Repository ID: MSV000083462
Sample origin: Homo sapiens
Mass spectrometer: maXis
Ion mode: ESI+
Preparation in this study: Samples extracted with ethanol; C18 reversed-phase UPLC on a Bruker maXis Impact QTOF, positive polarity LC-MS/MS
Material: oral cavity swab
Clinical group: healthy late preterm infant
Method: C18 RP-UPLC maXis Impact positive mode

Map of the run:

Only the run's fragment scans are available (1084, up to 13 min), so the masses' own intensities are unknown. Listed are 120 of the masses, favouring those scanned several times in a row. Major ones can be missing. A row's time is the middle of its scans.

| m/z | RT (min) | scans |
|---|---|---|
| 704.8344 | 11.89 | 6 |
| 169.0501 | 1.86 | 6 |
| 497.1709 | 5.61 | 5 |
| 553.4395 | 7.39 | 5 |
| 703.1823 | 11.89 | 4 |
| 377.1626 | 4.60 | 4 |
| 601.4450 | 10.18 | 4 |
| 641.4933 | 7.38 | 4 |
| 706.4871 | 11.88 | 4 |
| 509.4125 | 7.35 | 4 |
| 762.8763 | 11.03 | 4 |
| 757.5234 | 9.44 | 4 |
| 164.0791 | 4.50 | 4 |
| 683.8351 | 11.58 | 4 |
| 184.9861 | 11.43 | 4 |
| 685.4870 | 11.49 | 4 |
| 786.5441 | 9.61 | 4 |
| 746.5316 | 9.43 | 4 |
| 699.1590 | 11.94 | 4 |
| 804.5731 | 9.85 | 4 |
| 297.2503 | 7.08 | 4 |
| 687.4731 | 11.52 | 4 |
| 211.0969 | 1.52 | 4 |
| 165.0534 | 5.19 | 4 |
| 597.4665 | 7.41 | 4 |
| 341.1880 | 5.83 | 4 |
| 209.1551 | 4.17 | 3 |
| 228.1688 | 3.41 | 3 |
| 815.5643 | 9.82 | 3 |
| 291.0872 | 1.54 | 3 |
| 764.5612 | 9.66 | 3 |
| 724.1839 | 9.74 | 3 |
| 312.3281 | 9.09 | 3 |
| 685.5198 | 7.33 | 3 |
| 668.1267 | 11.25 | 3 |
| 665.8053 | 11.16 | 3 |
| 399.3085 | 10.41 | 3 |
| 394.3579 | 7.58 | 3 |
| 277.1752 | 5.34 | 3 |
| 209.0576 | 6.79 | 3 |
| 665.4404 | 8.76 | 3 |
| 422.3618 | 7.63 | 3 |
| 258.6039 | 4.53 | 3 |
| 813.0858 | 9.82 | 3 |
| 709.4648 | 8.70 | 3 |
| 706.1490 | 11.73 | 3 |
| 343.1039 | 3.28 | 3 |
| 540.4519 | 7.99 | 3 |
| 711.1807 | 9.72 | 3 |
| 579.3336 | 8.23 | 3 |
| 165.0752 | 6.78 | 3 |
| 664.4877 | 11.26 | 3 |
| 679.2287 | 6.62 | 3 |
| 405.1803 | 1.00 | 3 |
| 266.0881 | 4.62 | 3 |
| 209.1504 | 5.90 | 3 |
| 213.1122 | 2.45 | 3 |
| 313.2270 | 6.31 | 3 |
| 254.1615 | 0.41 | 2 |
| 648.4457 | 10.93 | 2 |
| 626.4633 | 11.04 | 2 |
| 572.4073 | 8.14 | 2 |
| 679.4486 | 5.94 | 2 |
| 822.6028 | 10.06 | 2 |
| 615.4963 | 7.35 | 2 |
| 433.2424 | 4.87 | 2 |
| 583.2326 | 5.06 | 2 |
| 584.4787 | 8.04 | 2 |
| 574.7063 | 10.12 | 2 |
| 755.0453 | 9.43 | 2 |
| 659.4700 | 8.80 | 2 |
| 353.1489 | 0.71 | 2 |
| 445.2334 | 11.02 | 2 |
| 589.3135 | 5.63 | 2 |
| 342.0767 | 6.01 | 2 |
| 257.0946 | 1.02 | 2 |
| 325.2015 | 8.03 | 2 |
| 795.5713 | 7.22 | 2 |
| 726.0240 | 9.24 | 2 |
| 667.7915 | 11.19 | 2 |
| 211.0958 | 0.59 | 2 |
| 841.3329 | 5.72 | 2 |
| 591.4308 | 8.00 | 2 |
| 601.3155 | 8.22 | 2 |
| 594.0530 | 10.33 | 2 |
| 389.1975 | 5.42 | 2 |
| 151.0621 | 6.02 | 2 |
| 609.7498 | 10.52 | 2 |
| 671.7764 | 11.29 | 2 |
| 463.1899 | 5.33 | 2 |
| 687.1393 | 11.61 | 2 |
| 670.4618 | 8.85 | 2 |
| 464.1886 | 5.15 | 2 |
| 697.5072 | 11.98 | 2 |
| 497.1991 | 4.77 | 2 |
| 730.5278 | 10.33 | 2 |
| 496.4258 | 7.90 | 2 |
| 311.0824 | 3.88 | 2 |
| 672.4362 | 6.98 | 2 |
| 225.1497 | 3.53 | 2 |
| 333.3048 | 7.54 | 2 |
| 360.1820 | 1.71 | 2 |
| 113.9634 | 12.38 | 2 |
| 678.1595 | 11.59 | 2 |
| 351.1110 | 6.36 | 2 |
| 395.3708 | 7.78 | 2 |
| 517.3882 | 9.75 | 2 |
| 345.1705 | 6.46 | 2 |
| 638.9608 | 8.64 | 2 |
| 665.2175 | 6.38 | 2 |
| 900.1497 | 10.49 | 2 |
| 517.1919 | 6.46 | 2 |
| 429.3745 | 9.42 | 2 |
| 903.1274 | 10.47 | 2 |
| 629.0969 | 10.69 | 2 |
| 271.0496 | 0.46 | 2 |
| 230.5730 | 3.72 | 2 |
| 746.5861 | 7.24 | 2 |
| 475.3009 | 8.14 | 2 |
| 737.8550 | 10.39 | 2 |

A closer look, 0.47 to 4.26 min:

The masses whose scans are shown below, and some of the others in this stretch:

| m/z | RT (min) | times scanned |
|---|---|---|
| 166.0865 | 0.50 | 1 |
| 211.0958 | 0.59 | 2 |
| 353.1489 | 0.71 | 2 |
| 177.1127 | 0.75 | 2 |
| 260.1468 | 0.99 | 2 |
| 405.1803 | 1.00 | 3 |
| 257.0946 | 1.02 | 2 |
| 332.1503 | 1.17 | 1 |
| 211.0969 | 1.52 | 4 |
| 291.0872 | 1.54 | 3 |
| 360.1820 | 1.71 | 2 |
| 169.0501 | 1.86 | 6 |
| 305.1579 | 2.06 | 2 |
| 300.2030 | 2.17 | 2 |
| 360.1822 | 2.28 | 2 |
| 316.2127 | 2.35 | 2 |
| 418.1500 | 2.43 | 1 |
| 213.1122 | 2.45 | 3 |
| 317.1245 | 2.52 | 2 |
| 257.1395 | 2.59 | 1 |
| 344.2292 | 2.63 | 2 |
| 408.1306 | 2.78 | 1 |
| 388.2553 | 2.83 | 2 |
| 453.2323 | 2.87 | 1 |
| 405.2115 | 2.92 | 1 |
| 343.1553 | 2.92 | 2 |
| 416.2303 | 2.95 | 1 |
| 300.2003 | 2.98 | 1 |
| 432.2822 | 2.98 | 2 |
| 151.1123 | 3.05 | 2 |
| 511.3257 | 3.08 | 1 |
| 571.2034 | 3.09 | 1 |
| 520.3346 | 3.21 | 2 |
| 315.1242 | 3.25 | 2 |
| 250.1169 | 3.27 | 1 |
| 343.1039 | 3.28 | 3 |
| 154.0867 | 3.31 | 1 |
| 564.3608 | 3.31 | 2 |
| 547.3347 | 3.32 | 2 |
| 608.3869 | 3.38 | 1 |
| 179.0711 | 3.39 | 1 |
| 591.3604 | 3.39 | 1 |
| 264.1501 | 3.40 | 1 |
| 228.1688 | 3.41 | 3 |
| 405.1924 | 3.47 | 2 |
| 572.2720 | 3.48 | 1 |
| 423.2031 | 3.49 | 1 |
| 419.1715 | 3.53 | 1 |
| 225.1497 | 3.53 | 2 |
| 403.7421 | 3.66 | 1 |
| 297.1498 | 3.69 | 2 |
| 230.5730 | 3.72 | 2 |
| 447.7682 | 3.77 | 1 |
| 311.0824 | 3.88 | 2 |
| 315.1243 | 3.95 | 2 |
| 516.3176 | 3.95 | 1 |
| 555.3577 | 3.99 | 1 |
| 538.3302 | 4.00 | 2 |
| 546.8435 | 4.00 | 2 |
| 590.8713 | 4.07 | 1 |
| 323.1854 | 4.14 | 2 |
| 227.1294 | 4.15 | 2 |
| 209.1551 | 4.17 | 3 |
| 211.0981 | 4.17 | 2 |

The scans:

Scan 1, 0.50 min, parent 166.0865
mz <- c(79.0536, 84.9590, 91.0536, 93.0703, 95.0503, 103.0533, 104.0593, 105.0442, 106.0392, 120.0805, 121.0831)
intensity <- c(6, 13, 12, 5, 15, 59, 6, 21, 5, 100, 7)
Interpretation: C9H11NO2, seen as [M+H]+. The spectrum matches Phenylalanine, NC(Cc1ccccc1)C(=O)O (MSI level 2). Compound class: Carboxylic acids and derivatives.
Annotated peaks: 79.0536: C6H7+ (piece *c1ccccc1); 91.0536: C7H7+ benzyl/tropylium; 93.0703: C7H9+ (piece *Cc1ccccc1); 120.0805: C8H10N+ phenylalanine immonium

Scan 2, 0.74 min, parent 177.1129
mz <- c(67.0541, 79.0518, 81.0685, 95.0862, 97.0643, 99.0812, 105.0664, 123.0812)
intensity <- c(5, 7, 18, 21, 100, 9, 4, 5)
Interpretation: Likely formula C8H16O4 ([M+H]+, ion C8H17O4+). Confidence 0.97.
Possible structures for C8H16O4 [M+H]+ (probability): 14% CC(O)C1(O)CCC(O)OC1C (in silico); 10% 2,4,6-trimethyloxane-3,4,5-triol, CC1OC(C)C(O)C(C)(O)C1O; 76% other
Annotated peaks: 67.0541: C5H7+; 95.0862: C7H11+; 97.0643: C6H9O+; 99.0812: C6H11O+ (loss of C2H6O3); 123.0812: C8H11O+ (loss of 3 H2O)

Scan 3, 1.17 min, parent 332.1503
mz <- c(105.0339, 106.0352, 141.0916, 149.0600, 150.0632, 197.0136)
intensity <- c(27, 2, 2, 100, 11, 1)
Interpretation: C18H18O5, seen as [M+NH4]+; assigned to Diethylene glycol dibenzoate, O=C(OCCOCCOC(=O)c1ccccc1)c1ccccc1. Confidence 0.97. Class: Benzene and substituted derivatives.
Possible structures for C18H18O5 [M+NH4]+ (probability): 97% Diethylene glycol dibenzoate, O=C(OCCOCCOC(=O)c1ccccc1)c1ccccc1; 3% other
Annotated peaks: 105.0339: C7H5O+ benzoyl; 149.0600: C9H9O2+ (piece *CCOC(=O)c1ccccc1)

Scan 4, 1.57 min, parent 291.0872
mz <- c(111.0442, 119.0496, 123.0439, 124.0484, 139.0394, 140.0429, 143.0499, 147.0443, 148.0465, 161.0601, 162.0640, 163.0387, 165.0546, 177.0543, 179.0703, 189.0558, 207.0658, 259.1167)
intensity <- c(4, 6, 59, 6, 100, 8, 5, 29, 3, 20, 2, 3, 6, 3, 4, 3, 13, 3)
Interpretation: [M+H]+ of epicatechin (C15H14O6); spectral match. Oc1cc(O)c2c(c1)OC(c1ccc(O)c(O)c1)C(O)C2 Could also be 3`,4,4`,5,7-Pentahydroxyflavan (Oc1cc(O)c2c(c1)OC(c1ccc(O)c(O)c1)CC2O). Compound class: Flavonoids.
Annotated peaks: 111.0442: C6H7O2+; 119.0496: C8H7O+; 123.0439: C7H7O2+; 139.0394: C7H7O3+; 143.0499: C10H7O+; 147.0443: C9H7O2+; 161.0601: C10H9O2+; 163.0387: C9H7O3+; 165.0546: C9H9O3+; 177.0543: C10H9O3+; 179.0703: C10H11O3+; 189.0558: C11H9O3+; 207.0658: C11H11O4+ (loss of C4H4O2)

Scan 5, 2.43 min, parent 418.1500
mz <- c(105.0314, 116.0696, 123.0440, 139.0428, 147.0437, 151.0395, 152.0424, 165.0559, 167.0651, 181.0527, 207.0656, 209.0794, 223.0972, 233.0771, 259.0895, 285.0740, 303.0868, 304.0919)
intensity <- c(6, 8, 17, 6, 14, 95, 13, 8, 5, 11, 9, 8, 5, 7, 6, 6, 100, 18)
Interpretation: Likely formula C21H23NO8 ([M+H]+, ion C21H24NO8+). Confidence 0.96. Class: Flavonoids.
Possible structures for C21H23NO8 [M+H]+ (probability): 17% O=C(O)C1CCCN1Cc1c(O)cc(O)c2c1OC(c1ccc(O)c(O)c1)C(O)C2 (in silico); 83% other
Annotated peaks: 123.0440: C7H7O2+; 147.0437: C9H7O2+; 151.0395: C8H7O3+; 181.0527: C12H7NO+•; 207.0656: C11H11O4+; 223.0972: C12H15O4+; 303.0868: C16H15O6+

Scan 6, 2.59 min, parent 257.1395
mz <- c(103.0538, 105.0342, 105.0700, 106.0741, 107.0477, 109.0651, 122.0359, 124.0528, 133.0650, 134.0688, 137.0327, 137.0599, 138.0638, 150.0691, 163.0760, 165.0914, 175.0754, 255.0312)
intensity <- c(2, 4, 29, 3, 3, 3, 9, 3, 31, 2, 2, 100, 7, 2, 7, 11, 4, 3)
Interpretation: Likely formula C13H20O5 ([M+H]+, ion C13H21O5+). Confidence 0.98.
Possible structures for C13H20O5 [M+H]+ (probability): 50% 2-[4-(3-Hydroxypropyl)-2-methoxyphenoxy]-1,3-propanediol, COc1cc(CCCO)ccc1OC(CO)CO; 50% other
Annotated peaks: 105.0700: C8H9+; 133.0650: C9H9O+; 137.0599: C8H9O2+; 163.0760: C10H11O2+; 165.0914: C10H13O2+ (loss of C3H8O3)

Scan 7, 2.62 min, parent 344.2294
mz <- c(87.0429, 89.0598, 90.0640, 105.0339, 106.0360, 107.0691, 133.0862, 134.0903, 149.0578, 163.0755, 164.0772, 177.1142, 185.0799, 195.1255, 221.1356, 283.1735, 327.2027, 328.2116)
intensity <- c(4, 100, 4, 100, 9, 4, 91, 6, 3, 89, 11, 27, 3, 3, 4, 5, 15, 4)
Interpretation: The ion is C14H34NO8+. Confidence 0.99. Class: Organooxygen compounds.
Annotated peaks: 89.0598: C4H9O2+; 105.0339: C7H5O+; 133.0862: C6H13O3+; 163.0755: C10H11O2+; 177.1142: C11H15NO+•; 327.2027: C14H31O8+ (loss of NH3)

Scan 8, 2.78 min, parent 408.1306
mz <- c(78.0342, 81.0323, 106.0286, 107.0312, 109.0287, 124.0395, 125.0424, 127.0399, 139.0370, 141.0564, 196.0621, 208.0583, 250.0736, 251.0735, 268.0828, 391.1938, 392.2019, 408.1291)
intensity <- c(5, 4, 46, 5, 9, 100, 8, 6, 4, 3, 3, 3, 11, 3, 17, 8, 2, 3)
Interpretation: Likely formula C19H21NO9 ([M+H]+, ion C19H22NO9+). Confidence 0.96. Class: Organooxygen compounds.
Annotated peaks: 78.0342: C5H4N+; 106.0286: C6H4NO+; 109.0287: C6H5O2+; 124.0395: C6H6NO2+; 127.0399: C6H7O3+; 268.0828: C12H14NO6+; 408.1291: precursor

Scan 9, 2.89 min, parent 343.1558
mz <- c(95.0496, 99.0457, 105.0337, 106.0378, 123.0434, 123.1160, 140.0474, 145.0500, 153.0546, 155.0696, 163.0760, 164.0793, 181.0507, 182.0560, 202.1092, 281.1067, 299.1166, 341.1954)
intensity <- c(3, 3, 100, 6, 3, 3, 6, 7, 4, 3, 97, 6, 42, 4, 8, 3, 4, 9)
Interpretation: The ion is C20H23O5+. Confidence 0.99. Class: Benzene and substituted derivatives.
Annotated peaks: 105.0337: C7H5O+; 145.0500: C6H9O4+; 163.0760: C10H11O2+; 181.0507: C9H9O4+

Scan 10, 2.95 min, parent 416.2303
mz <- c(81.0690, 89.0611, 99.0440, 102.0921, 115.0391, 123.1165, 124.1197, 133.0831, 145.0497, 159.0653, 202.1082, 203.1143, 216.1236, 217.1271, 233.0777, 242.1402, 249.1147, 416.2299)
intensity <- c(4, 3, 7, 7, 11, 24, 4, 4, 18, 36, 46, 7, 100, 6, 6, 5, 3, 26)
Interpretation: Likely formula C20H33NO8 ([M+H]+, ion C20H34NO8+). Confidence 0.97.
Possible structures for C20H33NO8 [M+H]+ (probability): 17% COC(=O)CCC(=O)OCCN1C(C)(C)CC(OC(=O)CCC(=O)O)CC1(C)C (in silico); 83% other
Annotated peaks: 81.0690: C6H9+; 99.0440: C5H7O2+; 102.0921: C5H12NO+; 115.0391: C5H7O3+; 123.1165: C9H15+; 145.0497: C6H9O4+; 159.0653: C7H11O4+; 202.1082: C9H16NO4+; 216.1236: C10H18NO4+; 242.1402: C12H20NO4+; 416.2299: precursor

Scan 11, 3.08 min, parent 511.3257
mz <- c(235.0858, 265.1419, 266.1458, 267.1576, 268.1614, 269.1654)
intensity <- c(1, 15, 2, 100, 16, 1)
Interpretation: The ion is C26H48NaO8+. Confidence 0.98.
Annotated peaks: 265.1419: C13H22NaO4+; 267.1576: C13H24NaO4+

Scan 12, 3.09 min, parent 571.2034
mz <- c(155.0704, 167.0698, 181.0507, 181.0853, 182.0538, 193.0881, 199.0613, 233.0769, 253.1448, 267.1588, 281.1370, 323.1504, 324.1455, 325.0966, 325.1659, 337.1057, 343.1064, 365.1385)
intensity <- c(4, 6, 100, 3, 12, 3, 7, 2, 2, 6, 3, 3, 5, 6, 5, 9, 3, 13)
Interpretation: Likely formula C26H34O14 ([M+H]+, ion C26H35O14+). Confidence 0.94. Class: Tannins.
Annotated peaks: 155.0704: C8H11O3+; 167.0698: C9H11O3+; 181.0507: C9H9O4+; 199.0613: C9H11O5+; 267.1588: C15H23O4+; 325.1659: C17H25O6+

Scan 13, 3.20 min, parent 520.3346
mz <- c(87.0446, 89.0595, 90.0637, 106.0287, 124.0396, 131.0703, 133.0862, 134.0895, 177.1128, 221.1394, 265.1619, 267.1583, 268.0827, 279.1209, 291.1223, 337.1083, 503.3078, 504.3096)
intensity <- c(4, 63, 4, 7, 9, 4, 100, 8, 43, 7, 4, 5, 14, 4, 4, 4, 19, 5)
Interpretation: C22H46O12, [M+NH4]+: undecaethylene glycol or an isomer (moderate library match). OCCOCCOCCOCCOCCOCCOCCOCCOCCOCCOCCO. (Organic oxygen compounds / Organooxygen compounds).
Annotated peaks: 87.0446: C4H7O2+; 89.0595: C4H9O2+; 131.0703: C6H11O3+; 133.0862: C6H13O3+; 177.1128: C8H17O4+; 221.1394: C10H21O5+; 503.3078: C22H47O12+ (loss of NH3)

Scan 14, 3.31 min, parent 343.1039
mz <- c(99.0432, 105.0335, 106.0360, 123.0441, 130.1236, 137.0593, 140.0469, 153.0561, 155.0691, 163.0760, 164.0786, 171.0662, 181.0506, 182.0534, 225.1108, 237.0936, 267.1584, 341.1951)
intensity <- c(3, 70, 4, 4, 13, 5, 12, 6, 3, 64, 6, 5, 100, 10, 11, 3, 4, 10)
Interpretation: The ion is C15H19O9+. Confidence 1.00.
Annotated peaks: 105.0335: C7H5O+; 123.0441: C7H7O2+; 137.0593: C8H9O2+; 140.0469: C7H8O3+•; 163.0760: C10H11O2+; 171.0662: C8H11O4+; 181.0506: C9H9O4+

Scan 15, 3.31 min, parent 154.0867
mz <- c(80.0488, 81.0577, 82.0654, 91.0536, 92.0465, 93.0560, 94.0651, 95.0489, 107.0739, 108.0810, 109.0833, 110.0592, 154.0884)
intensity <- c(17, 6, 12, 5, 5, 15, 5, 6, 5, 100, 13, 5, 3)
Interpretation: The ion is C8H12NO2+. Confidence 0.98.
Annotated peaks: 80.0488: C5H6N+ (loss of C3H6O2); 82.0654: C5H8N+ (loss of C3H4O2); 91.0536: C7H7+ (loss of CH5NO2); 94.0651: C6H8N+ (loss of C2H4O2); 95.0489: C6H7O+ (loss of C2H5NO); 108.0810: C7H10N+ (loss of CH2O2); 110.0592: C6H8NO+ (loss of C2H4O)

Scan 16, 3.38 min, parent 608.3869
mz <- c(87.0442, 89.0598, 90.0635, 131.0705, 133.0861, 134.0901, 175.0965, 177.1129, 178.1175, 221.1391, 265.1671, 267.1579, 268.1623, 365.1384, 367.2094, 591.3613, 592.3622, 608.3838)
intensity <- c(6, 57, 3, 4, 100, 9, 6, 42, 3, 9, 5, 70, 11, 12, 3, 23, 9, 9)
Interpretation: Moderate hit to HO-PEG13-OH, C(CO)OCCOCCOCCOCCOCCOCCOCCOCCOCCOCCOCCOCCO; C26H54O14 as [M+NH4]+. The formula is firmer than the structure.
Annotated peaks: 87.0442: C4H7O2+; 89.0598: C4H9O2+; 133.0861: C6H13O3+; 177.1129: C8H17O4+; 221.1391: C10H21O5+; 608.3838: precursor

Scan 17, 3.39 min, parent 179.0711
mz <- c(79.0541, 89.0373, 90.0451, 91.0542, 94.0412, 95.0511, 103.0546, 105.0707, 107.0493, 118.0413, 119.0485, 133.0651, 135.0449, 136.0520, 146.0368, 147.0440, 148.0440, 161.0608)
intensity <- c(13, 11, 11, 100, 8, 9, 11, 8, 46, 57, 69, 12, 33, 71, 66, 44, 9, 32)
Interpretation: Likely formula C10H10O3 ([M+H]+, ion C10H11O3+). Confidence 0.94.
Possible structures for C10H10O3 [M+H]+ (probability): 15% Coniferyl aldehyde, COc1cc(C=CC=O)ccc1O; 14% 3-(3-hydroxy-4-methoxyphenyl)prop-2-enal, COc1ccc(C=CC=O)cc1O; 5% 3-(2-hydroxy-3-methoxyphenyl)prop-2-enal, COc1cccc(C=CC=O)c1O; 4% 3-(3-hydroxy-2-methoxyphenyl)prop-2-enal, COc1c(O)cccc1C=CC=O; 62% other
Annotated peaks: 79.0541: C6H7+; 91.0542: C7H7+ (loss of C3H4O3); 103.0546: C8H7+ (loss of C2H4O3); 105.0707: C8H9+ (loss of C2H2O3); 107.0493: C7H7O+ (loss of C3H4O2); 118.0413: C8H6O+•; 119.0485: C8H7O+ (loss of C2H4O2); 133.0651: C9H9O+ (loss of CH2O2); 135.0449: C8H7O2+ (loss of C2H4O); 136.0520: C8H8O2+•; 146.0368: C9H6O2+•; 147.0440: C9H7O2+ (loss of CH4O); 161.0608: C10H9O2+ (loss of H2O)

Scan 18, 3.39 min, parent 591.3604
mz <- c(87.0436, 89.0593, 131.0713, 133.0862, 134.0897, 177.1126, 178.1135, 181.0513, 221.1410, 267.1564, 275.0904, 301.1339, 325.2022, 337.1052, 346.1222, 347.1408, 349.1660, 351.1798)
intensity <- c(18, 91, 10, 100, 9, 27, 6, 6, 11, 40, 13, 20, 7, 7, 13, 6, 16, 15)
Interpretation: Comes out with scan 16, and the two masses fit one molecule, C26H54O14, as [M+NH4]+ there and [M+H]+ here. [M+H]+ of C26H54O14, probably HO-PEG13-OH, OCCOCCOCCOCCOCCOCCOCCOCCOCCOCCOCCOCCOCCO. Confidence 0.75. Class: Organooxygen compounds.
Possible structures for C26H54O14 [M+H]+ (probability): 75% HO-PEG13-OH, OCCOCCOCCOCCOCCOCCOCCOCCOCCOCCOCCOCCOCCO; 25% other
Annotated peaks: 87.0436: C4H7O2+; 89.0593: C4H9O2+ (piece *CCOCCO); 131.0713: C6H11O3+; 133.0862: C6H13O3+ (piece *CCOCCOCCO); 177.1126: C8H17O4+ (piece *CCOCCOCCOCCO); 275.0904: C15H15O5+; 325.2022: C18H29O5+

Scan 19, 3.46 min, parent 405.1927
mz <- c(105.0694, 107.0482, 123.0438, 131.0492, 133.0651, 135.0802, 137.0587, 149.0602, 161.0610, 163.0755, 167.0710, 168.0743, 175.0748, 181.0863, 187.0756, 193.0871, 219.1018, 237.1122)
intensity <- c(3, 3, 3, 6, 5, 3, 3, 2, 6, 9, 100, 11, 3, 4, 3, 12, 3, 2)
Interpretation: The ion is C22H29O7+. Confidence 1.00.
Annotated peaks: 131.0492: C9H7O+; 133.0651: C9H9O+; 163.0755: C10H11O2+; 167.0710: C9H11O3+; 193.0871: C11H13O3+

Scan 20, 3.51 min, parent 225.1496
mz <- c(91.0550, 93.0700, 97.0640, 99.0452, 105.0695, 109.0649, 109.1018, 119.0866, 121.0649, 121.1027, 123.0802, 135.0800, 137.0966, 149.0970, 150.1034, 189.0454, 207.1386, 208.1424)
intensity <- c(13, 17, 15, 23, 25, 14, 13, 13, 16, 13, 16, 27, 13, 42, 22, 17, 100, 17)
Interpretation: Likely formula C13H20O3 ([M+H]+, ion C13H21O3+). Confidence 0.97.
Annotated peaks: 91.0550: C7H7+; 93.0700: C7H9+; 97.0640: C6H9O+; 99.0452: C5H7O2+; 105.0695: C8H9+; 109.0649: C7H9O+; 109.1018: C8H13+; 119.0866: C9H11+; 121.0649: C8H9O+; 123.0802: C8H11O+; 135.0800: C9H11O+ (loss of C4H10O2); 137.0966: C9H13O+ (loss of C4H8O2); 149.0970: C10H13O+ (loss of C3H8O2); 150.1034: C10H14O+•; 207.1386: C13H19O2+ (loss of H2O)

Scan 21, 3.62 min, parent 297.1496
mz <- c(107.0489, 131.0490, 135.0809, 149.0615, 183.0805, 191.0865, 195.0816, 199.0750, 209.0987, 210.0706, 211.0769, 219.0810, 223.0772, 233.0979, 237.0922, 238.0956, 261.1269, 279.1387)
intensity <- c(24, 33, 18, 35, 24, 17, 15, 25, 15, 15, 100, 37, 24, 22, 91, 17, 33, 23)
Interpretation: Tentative composition C19H21O3+. Confidence 0.86.
Annotated peaks: 107.0489: C7H7O+; 131.0490: C9H7O+; 135.0809: C9H11O+; 183.0805: C13H11O+; 191.0865: C15H11+; 195.0816: C14H11O+; 199.0750: C13H11O2+ (loss of C6H10O); 211.0769: C14H11O2+ (loss of C5H10O); 219.0810: C16H11O+; 237.0922: C16H13O2+ (loss of C3H8O); 261.1269: C19H17O+ (loss of 2 H2O); 279.1387: C19H19O2+ (loss of H2O)

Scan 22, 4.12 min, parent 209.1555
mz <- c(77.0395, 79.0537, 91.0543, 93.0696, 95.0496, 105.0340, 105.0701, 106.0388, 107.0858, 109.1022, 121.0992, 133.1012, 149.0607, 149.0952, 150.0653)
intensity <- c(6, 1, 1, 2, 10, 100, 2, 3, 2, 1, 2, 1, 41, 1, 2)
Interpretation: The ion is C13H21O2+. Confidence 0.99.
Annotated peaks: 77.0395: C6H5+; 95.0496: C6H7O+; 105.0340: C7H5O+

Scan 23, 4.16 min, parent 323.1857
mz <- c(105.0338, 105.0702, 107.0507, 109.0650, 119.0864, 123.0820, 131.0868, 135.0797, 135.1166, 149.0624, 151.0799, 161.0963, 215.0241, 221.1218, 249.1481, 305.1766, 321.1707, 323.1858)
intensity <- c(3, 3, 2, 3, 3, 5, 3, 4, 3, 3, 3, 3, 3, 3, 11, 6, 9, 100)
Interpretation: Tentative composition C18H27O5+. Confidence 0.80.
Annotated peaks: 105.0338: C7H5O+; 105.0702: C8H9+; 109.0650: C7H9O+; 119.0864: C9H11+; 135.0797: C9H11O+; 135.1166: C10H15+; 161.0963: C11H13O+; 249.1481: C15H21O3+ (loss of C3H6O2); 305.1766: C18H25O4+ (loss of H2O); 323.1858: precursor

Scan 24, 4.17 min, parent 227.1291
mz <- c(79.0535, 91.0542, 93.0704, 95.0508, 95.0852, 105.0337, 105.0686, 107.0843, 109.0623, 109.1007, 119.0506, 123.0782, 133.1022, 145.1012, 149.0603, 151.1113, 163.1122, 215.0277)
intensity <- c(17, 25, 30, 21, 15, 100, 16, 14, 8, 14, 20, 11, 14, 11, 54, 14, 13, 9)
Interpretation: Likely formula C12H18O4 ([M+H]+, ion C12H19O4+). Confidence 0.91.
Annotated peaks: 79.0535: C6H7+; 91.0542: C7H7+; 93.0704: C7H9+; 95.0852: C7H11+; 105.0337: C7H5O+; 109.1007: C8H13+; 133.1022: C10H13+ (loss of C2H6O4); 145.1012: C11H13+; 149.0603: C9H9O2+; 151.1113: C10H15O+ (loss of C2H4O3); 163.1122: C11H15O+ (loss of CH2O2 + H2O)

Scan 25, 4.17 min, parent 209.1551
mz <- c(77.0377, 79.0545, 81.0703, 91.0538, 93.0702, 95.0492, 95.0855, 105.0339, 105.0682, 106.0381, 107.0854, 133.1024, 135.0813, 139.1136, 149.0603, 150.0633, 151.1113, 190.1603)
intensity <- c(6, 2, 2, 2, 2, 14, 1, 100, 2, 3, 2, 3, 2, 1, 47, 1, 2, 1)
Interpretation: The ion is C13H21O2+. Confidence 0.99.
Annotated peaks: 77.0377: C6H5+; 95.0492: C6H7O+; 105.0339: C7H5O+

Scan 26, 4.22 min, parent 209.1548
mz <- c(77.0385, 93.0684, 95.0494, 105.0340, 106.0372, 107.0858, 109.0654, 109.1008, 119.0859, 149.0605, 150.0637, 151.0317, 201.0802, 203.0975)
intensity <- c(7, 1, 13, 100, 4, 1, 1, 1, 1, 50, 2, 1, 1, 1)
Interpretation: The ion is C13H21O2+. Confidence 0.99.
Annotated peaks: 77.0385: C6H5+; 95.0494: C6H7O+; 105.0340: C7H5O+

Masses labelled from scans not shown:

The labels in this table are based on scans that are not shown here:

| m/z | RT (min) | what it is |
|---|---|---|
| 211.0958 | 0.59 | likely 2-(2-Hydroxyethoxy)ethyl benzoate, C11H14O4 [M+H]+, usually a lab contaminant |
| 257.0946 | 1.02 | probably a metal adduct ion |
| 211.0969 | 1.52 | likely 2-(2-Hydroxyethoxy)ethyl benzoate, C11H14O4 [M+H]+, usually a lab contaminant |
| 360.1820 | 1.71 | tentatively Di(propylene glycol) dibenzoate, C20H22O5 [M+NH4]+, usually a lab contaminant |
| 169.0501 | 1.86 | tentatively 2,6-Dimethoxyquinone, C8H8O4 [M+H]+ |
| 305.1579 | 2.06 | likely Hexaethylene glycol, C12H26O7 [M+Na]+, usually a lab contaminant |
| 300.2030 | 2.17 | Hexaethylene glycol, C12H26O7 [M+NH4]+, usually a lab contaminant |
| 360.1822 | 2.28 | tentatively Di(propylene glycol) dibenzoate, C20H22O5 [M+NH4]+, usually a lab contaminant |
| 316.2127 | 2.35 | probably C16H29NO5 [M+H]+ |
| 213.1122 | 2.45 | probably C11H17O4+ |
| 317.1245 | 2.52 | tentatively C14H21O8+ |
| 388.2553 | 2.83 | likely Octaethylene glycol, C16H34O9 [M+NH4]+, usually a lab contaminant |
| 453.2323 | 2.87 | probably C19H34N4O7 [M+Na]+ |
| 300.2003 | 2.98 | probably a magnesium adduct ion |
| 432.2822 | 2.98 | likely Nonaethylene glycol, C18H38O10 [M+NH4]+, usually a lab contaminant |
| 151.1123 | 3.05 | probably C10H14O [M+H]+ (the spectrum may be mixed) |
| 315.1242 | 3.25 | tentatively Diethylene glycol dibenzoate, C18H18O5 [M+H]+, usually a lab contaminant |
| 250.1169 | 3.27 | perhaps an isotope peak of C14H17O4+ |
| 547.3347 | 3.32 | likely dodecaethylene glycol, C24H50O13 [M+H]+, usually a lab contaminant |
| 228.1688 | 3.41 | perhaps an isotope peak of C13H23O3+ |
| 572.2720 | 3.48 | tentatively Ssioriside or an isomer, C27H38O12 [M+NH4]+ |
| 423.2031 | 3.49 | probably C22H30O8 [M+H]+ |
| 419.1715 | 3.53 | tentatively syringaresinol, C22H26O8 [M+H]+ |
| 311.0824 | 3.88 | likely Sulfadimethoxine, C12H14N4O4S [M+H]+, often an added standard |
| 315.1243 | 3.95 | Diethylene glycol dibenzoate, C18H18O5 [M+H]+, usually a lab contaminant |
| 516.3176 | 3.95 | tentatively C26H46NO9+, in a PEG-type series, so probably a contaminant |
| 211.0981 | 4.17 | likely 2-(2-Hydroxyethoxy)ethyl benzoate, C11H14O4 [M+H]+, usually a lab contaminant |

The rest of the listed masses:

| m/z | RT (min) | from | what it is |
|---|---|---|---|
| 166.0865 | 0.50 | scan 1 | putatively Phenylalanine, C9H11NO2 [M+H]+ |
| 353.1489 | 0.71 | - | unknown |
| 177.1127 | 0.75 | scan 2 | probably C8H16O4 [M+H]+ |
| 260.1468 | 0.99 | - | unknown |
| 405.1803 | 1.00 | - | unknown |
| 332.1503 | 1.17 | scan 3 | Diethylene glycol dibenzoate, C18H18O5 [M+NH4]+, usually a lab contaminant |
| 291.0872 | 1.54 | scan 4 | putatively epicatechin or an isomer, C15H14O6 [M+H]+ |
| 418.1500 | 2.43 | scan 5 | probably C21H23NO8 [M+H]+ |
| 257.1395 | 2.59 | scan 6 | probably C13H20O5 [M+H]+ |
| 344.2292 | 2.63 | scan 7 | C14H34NO8+ |
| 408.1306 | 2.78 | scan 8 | probably C19H21NO9 [M+H]+ |
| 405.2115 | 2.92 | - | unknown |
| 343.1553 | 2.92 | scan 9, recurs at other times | C20H23O5+ (perhaps background, or a peak's tail) |
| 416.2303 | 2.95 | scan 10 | probably C20H33NO8 [M+H]+ |
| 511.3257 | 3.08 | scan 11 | C26H48NaO8+ |
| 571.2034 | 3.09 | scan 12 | probably C26H34O14 [M+H]+ |
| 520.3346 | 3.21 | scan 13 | tentatively undecaethylene glycol or an isomer, C22H46O12 [M+NH4]+, usually a lab contaminant |
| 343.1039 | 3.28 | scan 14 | C15H19O9+ |
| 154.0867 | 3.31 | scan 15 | C8H12NO2+ |
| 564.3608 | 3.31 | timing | probably [M+NH4]+ of the molecule that gives 547.3347 (likely dodecaethylene glycol), usually a lab contaminant |
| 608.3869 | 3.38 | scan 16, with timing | probably [M+NH4]+ of the molecule that gives 591.3604 (likely HO-PEG13-OH), usually a lab contaminant |
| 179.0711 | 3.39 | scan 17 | probably C10H10O3 [M+H]+ |
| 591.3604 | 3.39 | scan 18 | likely HO-PEG13-OH, C26H54O14 [M+H]+, usually a lab contaminant |
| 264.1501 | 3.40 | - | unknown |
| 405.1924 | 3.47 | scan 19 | C22H29O7+ |
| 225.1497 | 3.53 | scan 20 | probably C13H20O3 [M+H]+ |
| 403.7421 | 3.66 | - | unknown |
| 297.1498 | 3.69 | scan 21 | tentatively C19H21O3+ |
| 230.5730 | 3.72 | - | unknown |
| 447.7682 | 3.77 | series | likely a PEG-type polymer or detergent, one of a series 44.026 Da apart in neutral mass |
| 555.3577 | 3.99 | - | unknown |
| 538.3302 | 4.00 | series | likely a PEG-type polymer or detergent, one of a series 44.026 Da apart in neutral mass |
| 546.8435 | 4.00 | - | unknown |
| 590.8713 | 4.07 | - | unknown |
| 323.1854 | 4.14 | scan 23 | tentatively C18H27O5+ |
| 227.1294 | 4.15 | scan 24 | probably C12H18O4 [M+H]+ |
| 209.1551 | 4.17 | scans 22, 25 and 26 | C13H21O2+ |

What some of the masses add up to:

- At 3.32 min, 2 masses probably come from one molecule, likely dodecaethylene glycol (C24H50O13), usually a lab contaminant: 547.3347 [M+H]+ and 564.3608 [M+NH4]+.
- At 3.39 min, 2 masses probably come from one molecule, likely HO-PEG13-OH (C26H54O14), usually a lab contaminant: 591.3604 [M+H]+ and 608.3869 [M+NH4]+.